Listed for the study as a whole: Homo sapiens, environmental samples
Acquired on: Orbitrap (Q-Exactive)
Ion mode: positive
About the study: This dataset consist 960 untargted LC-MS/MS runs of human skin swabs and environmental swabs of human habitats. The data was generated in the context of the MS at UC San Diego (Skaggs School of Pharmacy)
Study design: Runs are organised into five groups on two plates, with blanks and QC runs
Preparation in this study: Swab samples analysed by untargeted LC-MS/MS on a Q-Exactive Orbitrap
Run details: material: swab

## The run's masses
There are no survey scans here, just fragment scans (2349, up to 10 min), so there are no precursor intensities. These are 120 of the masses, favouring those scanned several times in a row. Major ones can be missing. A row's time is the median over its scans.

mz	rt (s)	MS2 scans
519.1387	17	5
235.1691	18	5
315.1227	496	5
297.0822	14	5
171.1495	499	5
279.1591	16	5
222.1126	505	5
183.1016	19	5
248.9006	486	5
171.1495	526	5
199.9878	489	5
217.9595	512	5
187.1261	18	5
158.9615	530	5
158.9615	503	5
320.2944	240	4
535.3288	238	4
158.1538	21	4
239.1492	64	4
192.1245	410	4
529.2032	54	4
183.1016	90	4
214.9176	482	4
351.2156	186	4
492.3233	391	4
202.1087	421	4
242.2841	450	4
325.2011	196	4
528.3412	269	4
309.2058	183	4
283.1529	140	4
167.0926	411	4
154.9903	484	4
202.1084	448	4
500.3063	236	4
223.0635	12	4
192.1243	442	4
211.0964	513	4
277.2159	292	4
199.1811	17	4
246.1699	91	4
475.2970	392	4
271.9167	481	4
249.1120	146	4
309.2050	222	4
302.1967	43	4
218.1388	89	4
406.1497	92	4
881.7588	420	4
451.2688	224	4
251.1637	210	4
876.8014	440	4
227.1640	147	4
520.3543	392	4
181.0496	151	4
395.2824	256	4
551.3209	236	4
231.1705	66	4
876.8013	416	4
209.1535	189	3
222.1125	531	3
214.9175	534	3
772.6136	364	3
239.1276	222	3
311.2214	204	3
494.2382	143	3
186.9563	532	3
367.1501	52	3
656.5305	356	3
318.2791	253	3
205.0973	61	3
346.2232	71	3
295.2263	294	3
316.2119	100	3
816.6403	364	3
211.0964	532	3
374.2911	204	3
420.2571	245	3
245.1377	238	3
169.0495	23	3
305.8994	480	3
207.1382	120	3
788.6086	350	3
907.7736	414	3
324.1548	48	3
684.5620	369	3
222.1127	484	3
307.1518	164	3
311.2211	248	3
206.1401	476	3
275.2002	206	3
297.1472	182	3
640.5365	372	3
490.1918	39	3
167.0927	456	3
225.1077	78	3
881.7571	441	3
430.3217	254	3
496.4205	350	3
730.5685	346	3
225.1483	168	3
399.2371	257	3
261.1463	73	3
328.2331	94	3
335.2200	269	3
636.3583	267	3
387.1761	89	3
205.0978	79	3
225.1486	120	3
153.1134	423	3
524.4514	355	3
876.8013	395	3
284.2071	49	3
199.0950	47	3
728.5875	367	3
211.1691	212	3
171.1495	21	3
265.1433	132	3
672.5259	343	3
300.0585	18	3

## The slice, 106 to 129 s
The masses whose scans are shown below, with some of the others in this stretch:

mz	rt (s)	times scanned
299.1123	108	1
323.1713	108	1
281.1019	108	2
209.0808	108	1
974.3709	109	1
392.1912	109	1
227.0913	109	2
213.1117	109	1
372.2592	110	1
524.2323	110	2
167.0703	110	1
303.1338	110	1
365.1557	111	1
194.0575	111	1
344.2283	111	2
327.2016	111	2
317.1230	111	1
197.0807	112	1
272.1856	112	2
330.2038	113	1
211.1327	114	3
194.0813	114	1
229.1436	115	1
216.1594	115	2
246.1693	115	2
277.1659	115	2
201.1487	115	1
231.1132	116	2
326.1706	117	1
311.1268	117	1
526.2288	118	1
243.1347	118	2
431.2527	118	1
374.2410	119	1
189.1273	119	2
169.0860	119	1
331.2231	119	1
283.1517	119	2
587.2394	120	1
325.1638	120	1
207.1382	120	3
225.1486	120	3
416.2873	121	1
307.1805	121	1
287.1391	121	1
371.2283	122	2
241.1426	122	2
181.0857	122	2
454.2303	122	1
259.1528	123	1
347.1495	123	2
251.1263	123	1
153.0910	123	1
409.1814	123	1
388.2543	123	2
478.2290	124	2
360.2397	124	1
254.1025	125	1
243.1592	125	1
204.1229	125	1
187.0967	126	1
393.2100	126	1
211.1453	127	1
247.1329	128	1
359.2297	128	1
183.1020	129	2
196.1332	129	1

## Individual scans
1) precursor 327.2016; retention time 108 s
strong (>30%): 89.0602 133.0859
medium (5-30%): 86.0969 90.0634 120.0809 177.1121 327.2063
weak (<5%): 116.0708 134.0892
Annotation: Best structure, with high confidence: heptaethylene glycol, OCCOCCOCCOCCOCCOCCOCCO (C14H30O8, [M+H]+). A better scan would help confirm this. Confidence 0.92.
Possible structures for C14H30O8 [M+H]+ (probability):
- heptaethylene glycol, OCCOCCOCCOCCOCCOCCOCCO (92%)
- something else (8%)
Fragment ions:
- 89.0602 C4H9O2+ (*CCOCCO)
- 133.0859 C6H13O3+ (*CCOCCOCCO)
- 177.1121 C8H17O4+ (*CCOCCOCCOCCO)

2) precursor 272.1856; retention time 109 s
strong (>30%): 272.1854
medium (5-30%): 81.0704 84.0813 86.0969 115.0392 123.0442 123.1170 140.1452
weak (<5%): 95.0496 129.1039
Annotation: C14H26NO4+; most likely C14H25NO4 as [M+H]+. No structure assigned. Confidence 0.90.
Possible structures for C14H25NO4 [M+H]+ (probability):
- CC1(C)CC(OC(=O)CCCC(=O)O)CC(C)(C)N1 (39%)
- COC(=O)CCC(=O)OC1CC(C)(C)NC(C)(C)C1 (24%)
- CC(CC(=O)OC1CC(C)(C)NC(C)(C)C1)C(=O)O (5%)
- something else (32%)
Fragment ions:
- 81.0704 C6H9+
- 84.0813 C5H10N+
- 86.0969 C5H12N+
- 95.0496 C6H7O+
- 115.0392 C5H7O3+
- 123.0442 C7H7O2+
- 123.1170 C9H15+
- 272.1854 C14H26NO4+ precursor

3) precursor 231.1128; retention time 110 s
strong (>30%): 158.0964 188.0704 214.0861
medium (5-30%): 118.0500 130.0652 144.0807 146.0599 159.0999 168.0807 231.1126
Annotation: Neutral formula C13H14N2O2 ([M+H]+); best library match Tetrahydroharman-3-carboxylic acid, SMILES CC1NC(C(=O)O)Cc2c1[nH]c1ccccc21. A positional isomer or stereoisomer could give the same spectrum. Belongs to Harmala alkaloids.
Fragment ions:
- 130.0652 C9H8N+ indolylmethyl (quinolinium)
- 144.0807 C10H10N+ (C3H5NO2 lost)
- 146.0599 C9H8NO+ (C4H7NO lost)
- 158.0964 C11H12N+ (C2H3NO2 lost)
- 168.0807 C12H10N+ (CH5NO2 lost)
- 188.0704 C11H10NO2+ (C2H5N lost)
- 214.0861 C13H12NO2+ (NH3 lost)
- 231.1126 C13H15N2O2+ precursor

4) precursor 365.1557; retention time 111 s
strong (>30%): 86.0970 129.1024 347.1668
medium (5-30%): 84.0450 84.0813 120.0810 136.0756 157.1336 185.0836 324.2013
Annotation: Small ions: 157.1336 C8H17N2O+, 129.1024 C6H13N2O+, 120.0810 C8H10N+, 86.0970 C5H12N+, 84.0813 C5H10N+, 84.0450 C4H6NO+. Possible markers: 120.0810 (phenylalanine immonium), 86.0970 (leucine or isoleucine immonium), 84.0813 (lysine or pipecolate immonium). Formula: undetermined. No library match.

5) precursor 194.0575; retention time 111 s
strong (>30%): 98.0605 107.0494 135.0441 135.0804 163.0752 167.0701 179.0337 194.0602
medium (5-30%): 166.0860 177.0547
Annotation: Small ions: 98.0605 C5H8NO+. Formula: undetermined. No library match.

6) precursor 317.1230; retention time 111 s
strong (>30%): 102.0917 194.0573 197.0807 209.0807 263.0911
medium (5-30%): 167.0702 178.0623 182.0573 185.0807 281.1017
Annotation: Losses from the precursor: 2 H2O to 281.1017, 3 H2O to 263.0911, C5H8O4 to 185.0807. Small ions: 102.0917 C5H12NO+. Formula: undetermined. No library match.

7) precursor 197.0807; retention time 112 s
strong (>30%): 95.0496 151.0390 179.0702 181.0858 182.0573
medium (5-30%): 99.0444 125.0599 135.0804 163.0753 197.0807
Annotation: Ion formula C10H13O4+; adduct and structure open. Confidence 1.00.
Fragment ions:
- 95.0496 C6H7O+
- 99.0444 C5H7O2+ (C5H6O2 lost)
- 125.0599 C7H9O2+ (C3H4O2 lost)
- 135.0804 C9H11O+ (CH2O3 lost)
- 151.0390 C8H7O3+ (C2H6O lost)
- 179.0702 C10H11O3+ (H2O lost)
- 182.0573 C9H10O4+•
- 197.0807 C10H13O4+ precursor

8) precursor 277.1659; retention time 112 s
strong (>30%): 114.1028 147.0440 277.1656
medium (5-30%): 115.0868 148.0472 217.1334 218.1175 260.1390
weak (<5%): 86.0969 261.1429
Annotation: Tentative: Coumaroyl agmatine (C14H20N4O2, [M+H]+), NC(N)=NCCCCNC(=O)C=Cc1ccc(O)cc1, or a close isomer.
Fragment ions:
- 114.1028 C5H12N3+
- 115.0868 C5H11N2O+
- 147.0440 C9H7O2+
- 217.1334 C13H17N2O+ (CH4N2O lost)
- 218.1175 C13H16NO2+ (CH5N3 lost)
- 260.1390 C14H18N3O2+ (NH3 lost)
- 277.1656 C14H21N4O2+ precursor

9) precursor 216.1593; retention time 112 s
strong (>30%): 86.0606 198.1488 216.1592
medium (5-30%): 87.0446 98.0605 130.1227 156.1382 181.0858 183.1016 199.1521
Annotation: C11H22NO3+; most likely C11H21NO3 as [M+H]+. No structure assigned. Confidence 0.95.
Fragment ions:
- 86.0606 C4H8NO+
- 87.0446 C4H7O2+
- 98.0605 C5H8NO+
- 130.1227 C7H16NO+ (C4H6O2 lost)
- 156.1382 C9H18NO+ (C2H4O2 lost)
- 198.1488 C11H20NO2+ (H2O lost)
- 216.1592 C11H22NO3+ precursor

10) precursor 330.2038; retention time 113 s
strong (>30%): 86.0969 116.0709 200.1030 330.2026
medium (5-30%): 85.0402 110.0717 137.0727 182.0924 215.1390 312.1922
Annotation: Tentative composition C15H28N3O5+. A better scan would help confirm this. Confidence 0.66.
Fragment ions:
- 85.0402 C3H5N2O+
- 86.0969 C5H12N+
- 110.0717 C5H8N3+
- 116.0709 C5H10NO2+
- 182.0924 C8H12N3O2+
- 200.1030 C8H14N3O3+
- 215.1390 C10H19N2O3+
- 312.1922 C15H26N3O4+ (H2O lost)
- 330.2026 C15H28N3O5+ precursor

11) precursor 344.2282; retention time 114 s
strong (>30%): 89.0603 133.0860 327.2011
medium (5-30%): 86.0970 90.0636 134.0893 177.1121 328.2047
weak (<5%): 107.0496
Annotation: Comes out with scan 1, and together they fit one molecule, C14H30O8, as [M+H]+ there and [M+NH4]+ here. Best structure, with high confidence: heptaethylene glycol, OCCOCCOCCOCCOCCOCCOCCO (C14H30O8, [M+NH4]+). Confidence 0.96. Likely class: Organooxygen compounds.
Possible structures for C14H30O8 [M+NH4]+ (probability):
- heptaethylene glycol, OCCOCCOCCOCCOCCOCCOCCO (96%)
- something else (4%)
Fragment ions:
- 89.0603 C4H9O2+ (*CCOCCO)
- 107.0496 C7H7O+
- 133.0860 C6H13O3+ (*CCOCCOCCO)
- 177.1121 C8H17O4+ (*CCOCCOCCOCCO)
- 327.2011 C14H31O8+ (NH3 lost)

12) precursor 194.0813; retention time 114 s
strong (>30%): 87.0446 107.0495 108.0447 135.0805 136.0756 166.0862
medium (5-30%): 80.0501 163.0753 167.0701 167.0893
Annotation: Ion formula C10H12NO3+; adduct and structure open. Confidence 0.99.
Possible structures (probability):
- 4-[2-formyl-5-(hydroxymethyl)pyrrol-1-yl]butanoic acid, O=Cc1ccc(CO)n1CCCC(=O)O as [M+H-H2O]+ (49%)
- CCC1C(=O)OCc2ccc(C=O)n21 as [M+H]+ (9%)
- something else (42%)
Fragment ions:
- 80.0501 C5H6N+
- 87.0446 C4H7O2+
- 107.0495 C7H7O+ (C3H5NO2 lost)
- 108.0447 C6H6NO+ (C4H6O2 lost)
- 135.0805 C9H11O+ (CHNO2 lost)
- 136.0756 C8H10NO+ (C2H2O2 lost)
- 166.0862 C9H12NO2+ (CO lost)
- 167.0701 C9H11O3+ (HCN lost)

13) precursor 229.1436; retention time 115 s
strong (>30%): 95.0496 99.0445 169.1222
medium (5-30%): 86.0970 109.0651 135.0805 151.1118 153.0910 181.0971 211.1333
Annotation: C12H21O4+; most likely C12H20O4 as [M+H]+. No structure assigned. Confidence 0.94.
Fragment ions:
- 95.0496 C6H7O+
- 99.0445 C5H7O2+
- 109.0651 C7H9O+
- 135.0805 C9H11O+
- 151.1118 C10H15O+ (C2H6O3 lost)
- 153.0910 C9H13O2+ (C3H8O2 lost)
- 169.1222 C10H17O2+ (C2H4O2 lost)
- 211.1333 C12H19O3+ (H2O lost)

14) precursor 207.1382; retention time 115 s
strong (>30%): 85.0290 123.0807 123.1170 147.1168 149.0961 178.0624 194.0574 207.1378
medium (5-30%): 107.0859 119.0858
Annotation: Ion formula C13H19O2+; adduct and structure open. Confidence 0.99.
Fragment ions:
- 85.0290 C4H5O2+
- 107.0859 C8H11+
- 119.0858 C9H11+ (C4H8O2 lost)
- 123.0807 C8H11O+ (C5H8O lost)
- 123.1170 C9H15+ (C4H4O2 lost)
- 147.1168 C11H15+ (C2H4O2 lost)
- 149.0961 C10H13O+ (C3H6O lost)
- 207.1378 C13H19O2+ precursor

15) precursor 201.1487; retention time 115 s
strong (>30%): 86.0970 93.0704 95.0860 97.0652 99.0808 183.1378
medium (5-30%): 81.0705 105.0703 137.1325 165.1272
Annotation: Losses from the precursor: H2O to 183.1378, 2 H2O to 165.1272, CH2O2 + H2O to 137.1325. Small ions: 137.1325 C10H17+, 99.0808 C6H11O+, 97.0652 C6H9O+, 95.0860 C7H11+, 81.0705 C6H9+. Formula: undetermined. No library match.

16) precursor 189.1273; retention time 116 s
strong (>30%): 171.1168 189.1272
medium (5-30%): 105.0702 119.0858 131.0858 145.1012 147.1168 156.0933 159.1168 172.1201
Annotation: Ion formula C13H17O+; adduct and structure open. Confidence 1.00.
Fragment ions:
- 105.0702 C8H9+ (C5H8O lost)
- 119.0858 C9H11+ (C4H6O lost)
- 131.0858 C10H11+ (C3H6O lost)
- 145.1012 C11H13+ (C2H4O lost)
- 147.1168 C11H15+ (C2H2O lost)
- 156.0933 C12H12+•
- 159.1168 C12H15+ (CH2O lost)
- 171.1168 C13H15+ (H2O lost)
- 189.1272 C13H17O+ precursor

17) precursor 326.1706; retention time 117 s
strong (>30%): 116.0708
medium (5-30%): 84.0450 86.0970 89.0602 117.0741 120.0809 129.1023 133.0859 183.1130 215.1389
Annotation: C15H24N3O5+; most likely C15H23N3O5 as [M+H]+. No structure assigned. Confidence 0.89.
Possible structures for C15H23N3O5 [M+H]+ (probability):
- CC(C)C(NC(=O)C1CCC(=O)N1)C(=O)N1CCCC1C(=O)O (in silico) (10%)
- something else (90%)
Fragment ions:
- 84.0450 C4H6NO+
- 86.0970 C5H12N+
- 89.0602 C4H9O2+
- 116.0708 C5H10NO2+
- 120.0809 C8H10N+
- 129.1023 C6H13N2O+
- 133.0859 C6H13O3+
- 183.1130 C9H15N2O2+
- 215.1389 C10H19N2O3+

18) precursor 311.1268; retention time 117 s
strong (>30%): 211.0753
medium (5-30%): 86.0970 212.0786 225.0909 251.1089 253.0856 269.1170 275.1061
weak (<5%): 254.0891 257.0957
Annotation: Tentative composition C19H19O4+. The call may need more than this one scan. Confidence 0.72.
Fragment ions:
- 211.0753 C14H11O2+
- 225.0909 C15H13O2+ (C4H6O2 lost)
- 253.0856 C16H13O3+ (C3H6O lost)
- 257.0957 C19H13O+ (3 H2O lost)
- 269.1170 C17H17O3+ (C2H2O lost)
- 275.1061 C19H15O2+ (2 H2O lost)

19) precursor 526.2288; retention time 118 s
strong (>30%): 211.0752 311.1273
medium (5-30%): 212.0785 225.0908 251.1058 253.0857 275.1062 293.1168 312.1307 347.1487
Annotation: C25H36NO11+; most likely C25H32O11 as [M+NH4]+. No structure assigned. Confidence 0.98. Likely class: Diarylheptanoids.
Fragment ions:
- 211.0752 C14H11O2+
- 225.0908 C15H13O2+
- 251.1058 C17H15O2+
- 253.0857 C16H13O3+
- 275.1062 C19H15O2+
- 347.1487 C19H23O6+

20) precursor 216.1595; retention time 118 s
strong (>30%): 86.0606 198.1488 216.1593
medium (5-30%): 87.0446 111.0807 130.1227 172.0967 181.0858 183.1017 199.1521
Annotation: C11H22NO3+; most likely C11H21NO3 as [M+H]+. No structure assigned. Confidence 0.94.
Fragment ions:
- 86.0606 C4H8NO+
- 87.0446 C4H7O2+
- 111.0807 C7H11O+
- 130.1227 C7H16NO+ (C4H6O2 lost)
- 172.0967 C8H14NO3+ (C3H8 lost)
- 198.1488 C11H20NO2+ (H2O lost)
- 216.1593 C11H22NO3+ precursor

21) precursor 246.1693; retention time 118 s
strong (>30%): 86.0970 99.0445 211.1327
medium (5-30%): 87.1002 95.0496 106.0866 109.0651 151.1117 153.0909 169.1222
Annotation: Elutes with scan 13, and together they fit one molecule, C12H20O4, as [M+H]+ there and [M+NH4]+ here. That would make the ion C12H24NO4+.
Fragment ions:
- 95.0496 C6H7O+
- 99.0445 C5H7O2+
- 109.0651 C7H9O+
- 151.1117 C10H15O+
- 153.0909 C9H13O2+
- 169.1222 C10H17O2+ (C2H7NO2 lost)
- 211.1327 C12H19O3+ (H2O + NH3 lost)

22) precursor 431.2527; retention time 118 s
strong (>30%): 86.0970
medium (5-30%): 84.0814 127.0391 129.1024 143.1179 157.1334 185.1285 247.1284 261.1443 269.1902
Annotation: C19H35N4O7+; most likely C19H34N4O7 as [M+H]+. No structure assigned. Confidence 0.90. Likely class: Polypeptides.
Fragment ions:
- 84.0814 C5H10N+
- 86.0970 C5H12N+
- 127.0391 C6H7O3+
- 129.1024 C6H13N2O+
- 143.1179 C7H15N2O+
- 157.1334 C8H17N2O+
- 185.1285 C9H17N2O2+
- 247.1284 C10H19N2O5+
- 261.1443 C11H21N2O5+
- 269.1902 C17H23N3+•

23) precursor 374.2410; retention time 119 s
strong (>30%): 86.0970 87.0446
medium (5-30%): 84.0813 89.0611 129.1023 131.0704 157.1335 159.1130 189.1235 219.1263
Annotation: Small ions: 159.1130 C7H15N2O2+, 131.0704 C6H11O3+, 129.1023 C6H13N2O+, 87.0446 C4H7O2+, 86.0970 C5H12N+, 84.0813 C5H10N+. Possible markers: 86.0970 (leucine or isoleucine immonium). Formula: undetermined. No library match.

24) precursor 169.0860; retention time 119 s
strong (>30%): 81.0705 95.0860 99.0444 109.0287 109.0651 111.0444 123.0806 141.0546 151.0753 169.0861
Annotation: Ion formula C9H13O3+; adduct and structure open. Confidence 1.00.
Fragment ions:
- 81.0705 C6H9+ (C3H4O3 lost)
- 95.0860 C7H11+ (C2H2O3 lost)
- 99.0444 C5H7O2+ (C4H6O lost)
- 109.0287 C6H5O2+ (C3H8O lost)
- 109.0651 C7H9O+ (C2H4O2 lost)
- 111.0444 C6H7O2+ (C3H6O lost)
- 123.0806 C8H11O+ (CH2O2 lost)
- 141.0546 C7H9O3+ (C2H4 lost)
- 151.0753 C9H11O2+ (H2O lost)
- 169.0861 C9H13O3+ precursor

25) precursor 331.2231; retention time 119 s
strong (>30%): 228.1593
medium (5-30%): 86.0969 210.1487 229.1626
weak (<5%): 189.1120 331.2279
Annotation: Tentative composition C16H31N2O5+. The call may need more than this one scan. Confidence 0.71.
Possible structures for C16H30N2O5 [M+H]+ (probability):
- NC(CCCCNC(=O)CCCCCCCCC(=O)O)C(=O)O (in silico) (7%)
- NCCCCC(NC(=O)CCCCCCCCC(=O)O)C(=O)O (in silico) (5%)
- something else (88%)
Fragment ions:
- 86.0969 C5H12N+
- 189.1120 C9H17O4+
- 210.1487 C12H20NO2+
- 228.1593 C12H22NO3+

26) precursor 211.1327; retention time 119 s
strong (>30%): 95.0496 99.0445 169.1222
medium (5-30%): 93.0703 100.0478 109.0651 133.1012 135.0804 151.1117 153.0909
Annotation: Elutes with scan 13, and the two masses fit one molecule, C12H20O4, as [M+H]+ there and [M+H-H2O]+ here. So this ion is probably C12H19O3+.
Fragment ions:
- 93.0703 C7H9+
- 95.0496 C6H7O+
- 99.0445 C5H7O2+
- 109.0651 C7H9O+
- 133.1012 C10H13+ (C2H6O3 lost)
- 135.0804 C9H11O+ (C3H8O2 lost)
- 151.1117 C10H15O+ (C2H4O2 lost)
- 153.0909 C9H13O2+ (C3H6O lost)
- 169.1222 C10H17O2+ (C2H2O lost)

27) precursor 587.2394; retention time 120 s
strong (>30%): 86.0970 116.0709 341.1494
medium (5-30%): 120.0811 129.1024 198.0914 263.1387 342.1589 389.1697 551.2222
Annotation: Small ions: 129.1024 C6H13N2O+, 120.0811 C8H10N+, 116.0709 C5H10NO2+, 86.0970 C5H12N+. Possible markers: 120.0811 (phenylalanine immonium), 86.0970 (leucine or isoleucine immonium). Formula: undetermined. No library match.

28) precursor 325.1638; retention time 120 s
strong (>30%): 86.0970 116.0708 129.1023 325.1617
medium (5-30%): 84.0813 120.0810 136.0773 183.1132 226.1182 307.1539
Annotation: Losses from the precursor: H2O to 307.1539. Small ions: 129.1023 C6H13N2O+, 120.0810 C8H10N+, 116.0708 C5H10NO2+, 86.0970 C5H12N+, 84.0813 C5H10N+. Possible markers: 120.0810 (phenylalanine immonium), 86.0970 (leucine or isoleucine immonium), 84.0813 (lysine or pipecolate immonium). Formula: undetermined. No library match.

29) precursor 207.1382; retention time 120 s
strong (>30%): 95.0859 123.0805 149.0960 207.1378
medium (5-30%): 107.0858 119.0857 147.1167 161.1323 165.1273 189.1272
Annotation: Ion formula C13H19O2+; adduct and structure open. Confidence 1.00.
Fragment ions:
- 95.0859 C7H11+
- 107.0858 C8H11+
- 119.0857 C9H11+ (C4H8O2 lost)
- 123.0805 C8H11O+ (C5H8O lost)
- 147.1167 C11H15+ (C2H4O2 lost)
- 149.0960 C10H13O+ (C3H6O lost)
- 161.1323 C12H17+ (CH2O2 lost)
- 165.1273 C11H17O+ (C2H2O lost)
- 189.1272 C13H17O+ (H2O lost)
- 207.1378 C13H19O2+ precursor

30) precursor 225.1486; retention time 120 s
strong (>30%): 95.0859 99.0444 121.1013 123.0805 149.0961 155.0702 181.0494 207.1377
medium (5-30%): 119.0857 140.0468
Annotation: C13H21O3+; most likely C13H20O3 as [M+H]+. No structure assigned. Confidence 0.96.
Fragment ions:
- 95.0859 C7H11+
- 99.0444 C5H7O2+
- 119.0857 C9H11+
- 121.1013 C9H13+
- 123.0805 C8H11O+
- 140.0468 C7H8O3+•
- 149.0961 C10H13O+ (C3H8O2 lost)
- 155.0702 C8H11O3+ (C5H10 lost)
- 207.1377 C13H19O2+ (H2O lost)

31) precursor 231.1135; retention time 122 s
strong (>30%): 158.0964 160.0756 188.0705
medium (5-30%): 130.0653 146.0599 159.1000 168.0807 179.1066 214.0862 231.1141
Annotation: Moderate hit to Tetrahydroharman-3-carboxylic acid, CC1NC(C(=O)O)Cc2c1[nH]c1ccccc21; C13H14N2O2 as [M+H]+. The formula is firmer than the structure.
Fragment ions:
- 130.0653 C9H8N+
- 146.0599 C9H8NO+ (C4H7NO lost)
- 158.0964 C11H12N+ (C2H3NO2 lost)
- 168.0807 C12H10N+ (CH5NO2 lost)
- 188.0705 C11H10NO2+ (C2H5N lost)
- 214.0862 C13H12NO2+ (NH3 lost)
- 231.1141 C13H15N2O2+ precursor

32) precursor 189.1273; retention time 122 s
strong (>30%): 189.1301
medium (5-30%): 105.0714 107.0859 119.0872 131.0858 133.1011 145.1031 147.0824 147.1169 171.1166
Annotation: Appears at about the same time as scan 30, and the two masses fit one molecule, C13H20O3, as [M+H]+ there and [M+H-2H2O]+ here. Without that clue: Losses from the precursor: H2O to 171.1166, C2H2O to 147.1169. Small ions: 171.1166 C13H15+, 147.1169 C11H15+, 133.1011 C10H13+, 131.0858 C10H11+, 107.0859 C8H11+. Formula: undetermined. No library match.

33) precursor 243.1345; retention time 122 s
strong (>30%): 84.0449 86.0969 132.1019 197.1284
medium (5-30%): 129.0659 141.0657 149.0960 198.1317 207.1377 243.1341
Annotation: Level 3: related to the [M+H]+ ion of Pyroglutamylvaline, CC(C)C(NC(=O)C1CCC(=O)N1)C(=O)O, with +CH2 (+14.0157 Da). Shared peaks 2, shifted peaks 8. So [M+H]+ of C11H18N2O4. The formula is firmer than the structure.
Fragment ions:
- 84.0449 C4H6NO+
- 86.0969 C5H12N+
- 129.0659 C5H9N2O2+
- 132.1019 C6H14NO2+
- 197.1284 C10H17N2O2+ (CH2O2 lost)
- 243.1341 C11H19N2O4+ precursor

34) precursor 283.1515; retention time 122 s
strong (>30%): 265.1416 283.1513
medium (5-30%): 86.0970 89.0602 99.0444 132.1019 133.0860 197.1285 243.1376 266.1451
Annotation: Losses from the precursor: H2O to 265.1416. Small ions: 133.0860 C6H13O3+, 132.1019 C6H14NO2+, 99.0444 C5H7O2+, 89.0602 C4H9O2+, 86.0970 C5H12N+. Possible markers: 133.0860 (polyethylene glycol unit), 89.0602 (polyethylene glycol unit), 86.0970 (leucine or isoleucine immonium). Formula: undetermined. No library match.

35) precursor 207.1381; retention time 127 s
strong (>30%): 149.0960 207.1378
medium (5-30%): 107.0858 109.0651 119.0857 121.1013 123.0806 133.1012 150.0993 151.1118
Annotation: Appears at about the same time as scan 30, and the two masses fit one molecule, C13H20O3, as [M+H]+ there and [M+H-H2O]+ here. The ion is then C13H19O2+.
Fragment ions:
- 107.0858 C8H11+
- 109.0651 C7H9O+ (C6H10O lost)
- 119.0857 C9H11+ (C4H8O2 lost)
- 121.1013 C9H13+ (C4H6O2 lost)
- 123.0806 C8H11O+ (C5H8O lost)
- 133.1012 C10H13+ (C3H6O2 lost)
- 149.0960 C10H13O+ (C3H6O lost)
- 151.1118 C10H15O+ (C3H4O lost)
- 207.1378 C13H19O2+ precursor

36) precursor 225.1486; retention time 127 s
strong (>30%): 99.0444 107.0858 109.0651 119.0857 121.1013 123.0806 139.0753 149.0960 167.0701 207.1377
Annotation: Ion formula C13H21O3+; adduct and structure open. Confidence 1.00.
Fragment ions:
- 99.0444 C5H7O2+
- 107.0858 C8H11+
- 109.0651 C7H9O+
- 119.0857 C9H11+
- 121.1013 C9H13+
- 123.0806 C8H11O+
- 139.0753 C8H11O2+ (C5H10O lost)
- 149.0960 C10H13O+ (C3H8O2 lost)
- 167.0701 C9H11O3+ (C4H10 lost)
- 207.1377 C13H19O2+ (H2O lost)

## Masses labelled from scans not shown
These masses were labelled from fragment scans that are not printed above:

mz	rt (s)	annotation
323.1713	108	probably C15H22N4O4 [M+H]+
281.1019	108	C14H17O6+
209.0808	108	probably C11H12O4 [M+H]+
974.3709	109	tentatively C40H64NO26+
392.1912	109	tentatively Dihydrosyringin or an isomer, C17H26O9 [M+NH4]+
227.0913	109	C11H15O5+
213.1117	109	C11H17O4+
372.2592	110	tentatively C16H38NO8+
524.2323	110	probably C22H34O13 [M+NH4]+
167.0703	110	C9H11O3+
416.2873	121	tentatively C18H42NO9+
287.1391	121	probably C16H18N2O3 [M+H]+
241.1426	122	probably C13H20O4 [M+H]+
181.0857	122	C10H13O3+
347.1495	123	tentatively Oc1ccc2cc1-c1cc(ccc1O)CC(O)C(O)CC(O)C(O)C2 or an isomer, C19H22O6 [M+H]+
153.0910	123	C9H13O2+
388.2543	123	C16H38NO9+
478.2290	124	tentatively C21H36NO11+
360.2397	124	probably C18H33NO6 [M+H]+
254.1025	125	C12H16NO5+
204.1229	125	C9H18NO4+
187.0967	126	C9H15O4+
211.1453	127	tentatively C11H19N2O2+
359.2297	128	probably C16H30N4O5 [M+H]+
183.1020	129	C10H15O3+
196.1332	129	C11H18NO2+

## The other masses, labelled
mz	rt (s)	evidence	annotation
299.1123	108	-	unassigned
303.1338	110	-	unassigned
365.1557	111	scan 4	unassigned
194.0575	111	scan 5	unassigned
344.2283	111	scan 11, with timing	probably [M+NH4]+ of the molecule that gives 327.2016 (likely heptaethylene glycol), usually a lab contaminant
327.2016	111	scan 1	likely heptaethylene glycol, C14H30O8 [M+H]+, usually a lab contaminant
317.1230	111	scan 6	unassigned
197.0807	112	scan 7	C10H13O4+
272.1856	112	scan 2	probably C14H25NO4 [M+H]+
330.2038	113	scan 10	tentatively C15H28N3O5+
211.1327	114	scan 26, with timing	probably [M+H-H2O]+ of the molecule that gives 229.1436 (C12H20O4)
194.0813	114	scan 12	C10H12NO3+
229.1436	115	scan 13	probably C12H20O4 [M+H]+
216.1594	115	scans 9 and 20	probably C11H21NO3 [M+H]+
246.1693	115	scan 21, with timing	probably [M+NH4]+ of the molecule that gives 229.1436 (C12H20O4)
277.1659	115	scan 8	tentatively Coumaroyl agmatine or an isomer, C14H20N4O2 [M+H]+
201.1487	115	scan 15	unassigned
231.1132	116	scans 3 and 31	putatively Tetrahydroharman-3-carboxylic acid, C13H14N2O2 [M+H]+
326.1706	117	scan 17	probably C15H23N3O5 [M+H]+
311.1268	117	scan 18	tentatively C19H19O4+
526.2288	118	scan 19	probably C25H32O11 [M+NH4]+
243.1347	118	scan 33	probably C11H18N2O4 [M+H]+
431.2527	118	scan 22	probably C19H34N4O7 [M+H]+
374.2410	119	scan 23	unassigned
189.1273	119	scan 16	C13H17O+
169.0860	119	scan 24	C9H13O3+
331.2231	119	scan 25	tentatively C16H31N2O5+
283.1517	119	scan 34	unassigned
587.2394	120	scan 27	unassigned
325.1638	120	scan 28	unassigned
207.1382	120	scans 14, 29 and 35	C13H19O2+
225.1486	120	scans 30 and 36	probably C13H20O3 [M+H]+
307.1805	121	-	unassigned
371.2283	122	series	likely a PEG-type polymer or detergent, in a series with steps of C2H4O
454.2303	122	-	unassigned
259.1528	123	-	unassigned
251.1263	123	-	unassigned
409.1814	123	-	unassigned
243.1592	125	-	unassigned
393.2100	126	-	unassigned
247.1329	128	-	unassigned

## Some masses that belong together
- At 111 s, 2 masses probably come from one molecule, likely heptaethylene glycol (C14H30O8), usually a lab contaminant: 327.2016 [M+H]+ and 344.2283 [M+NH4]+.
- At 115 s, 3 masses probably come from one molecule, C12H20O4: 229.1436 [M+H]+, 246.1693 [M+NH4]+ and 211.1327 [M+H-H2O]+.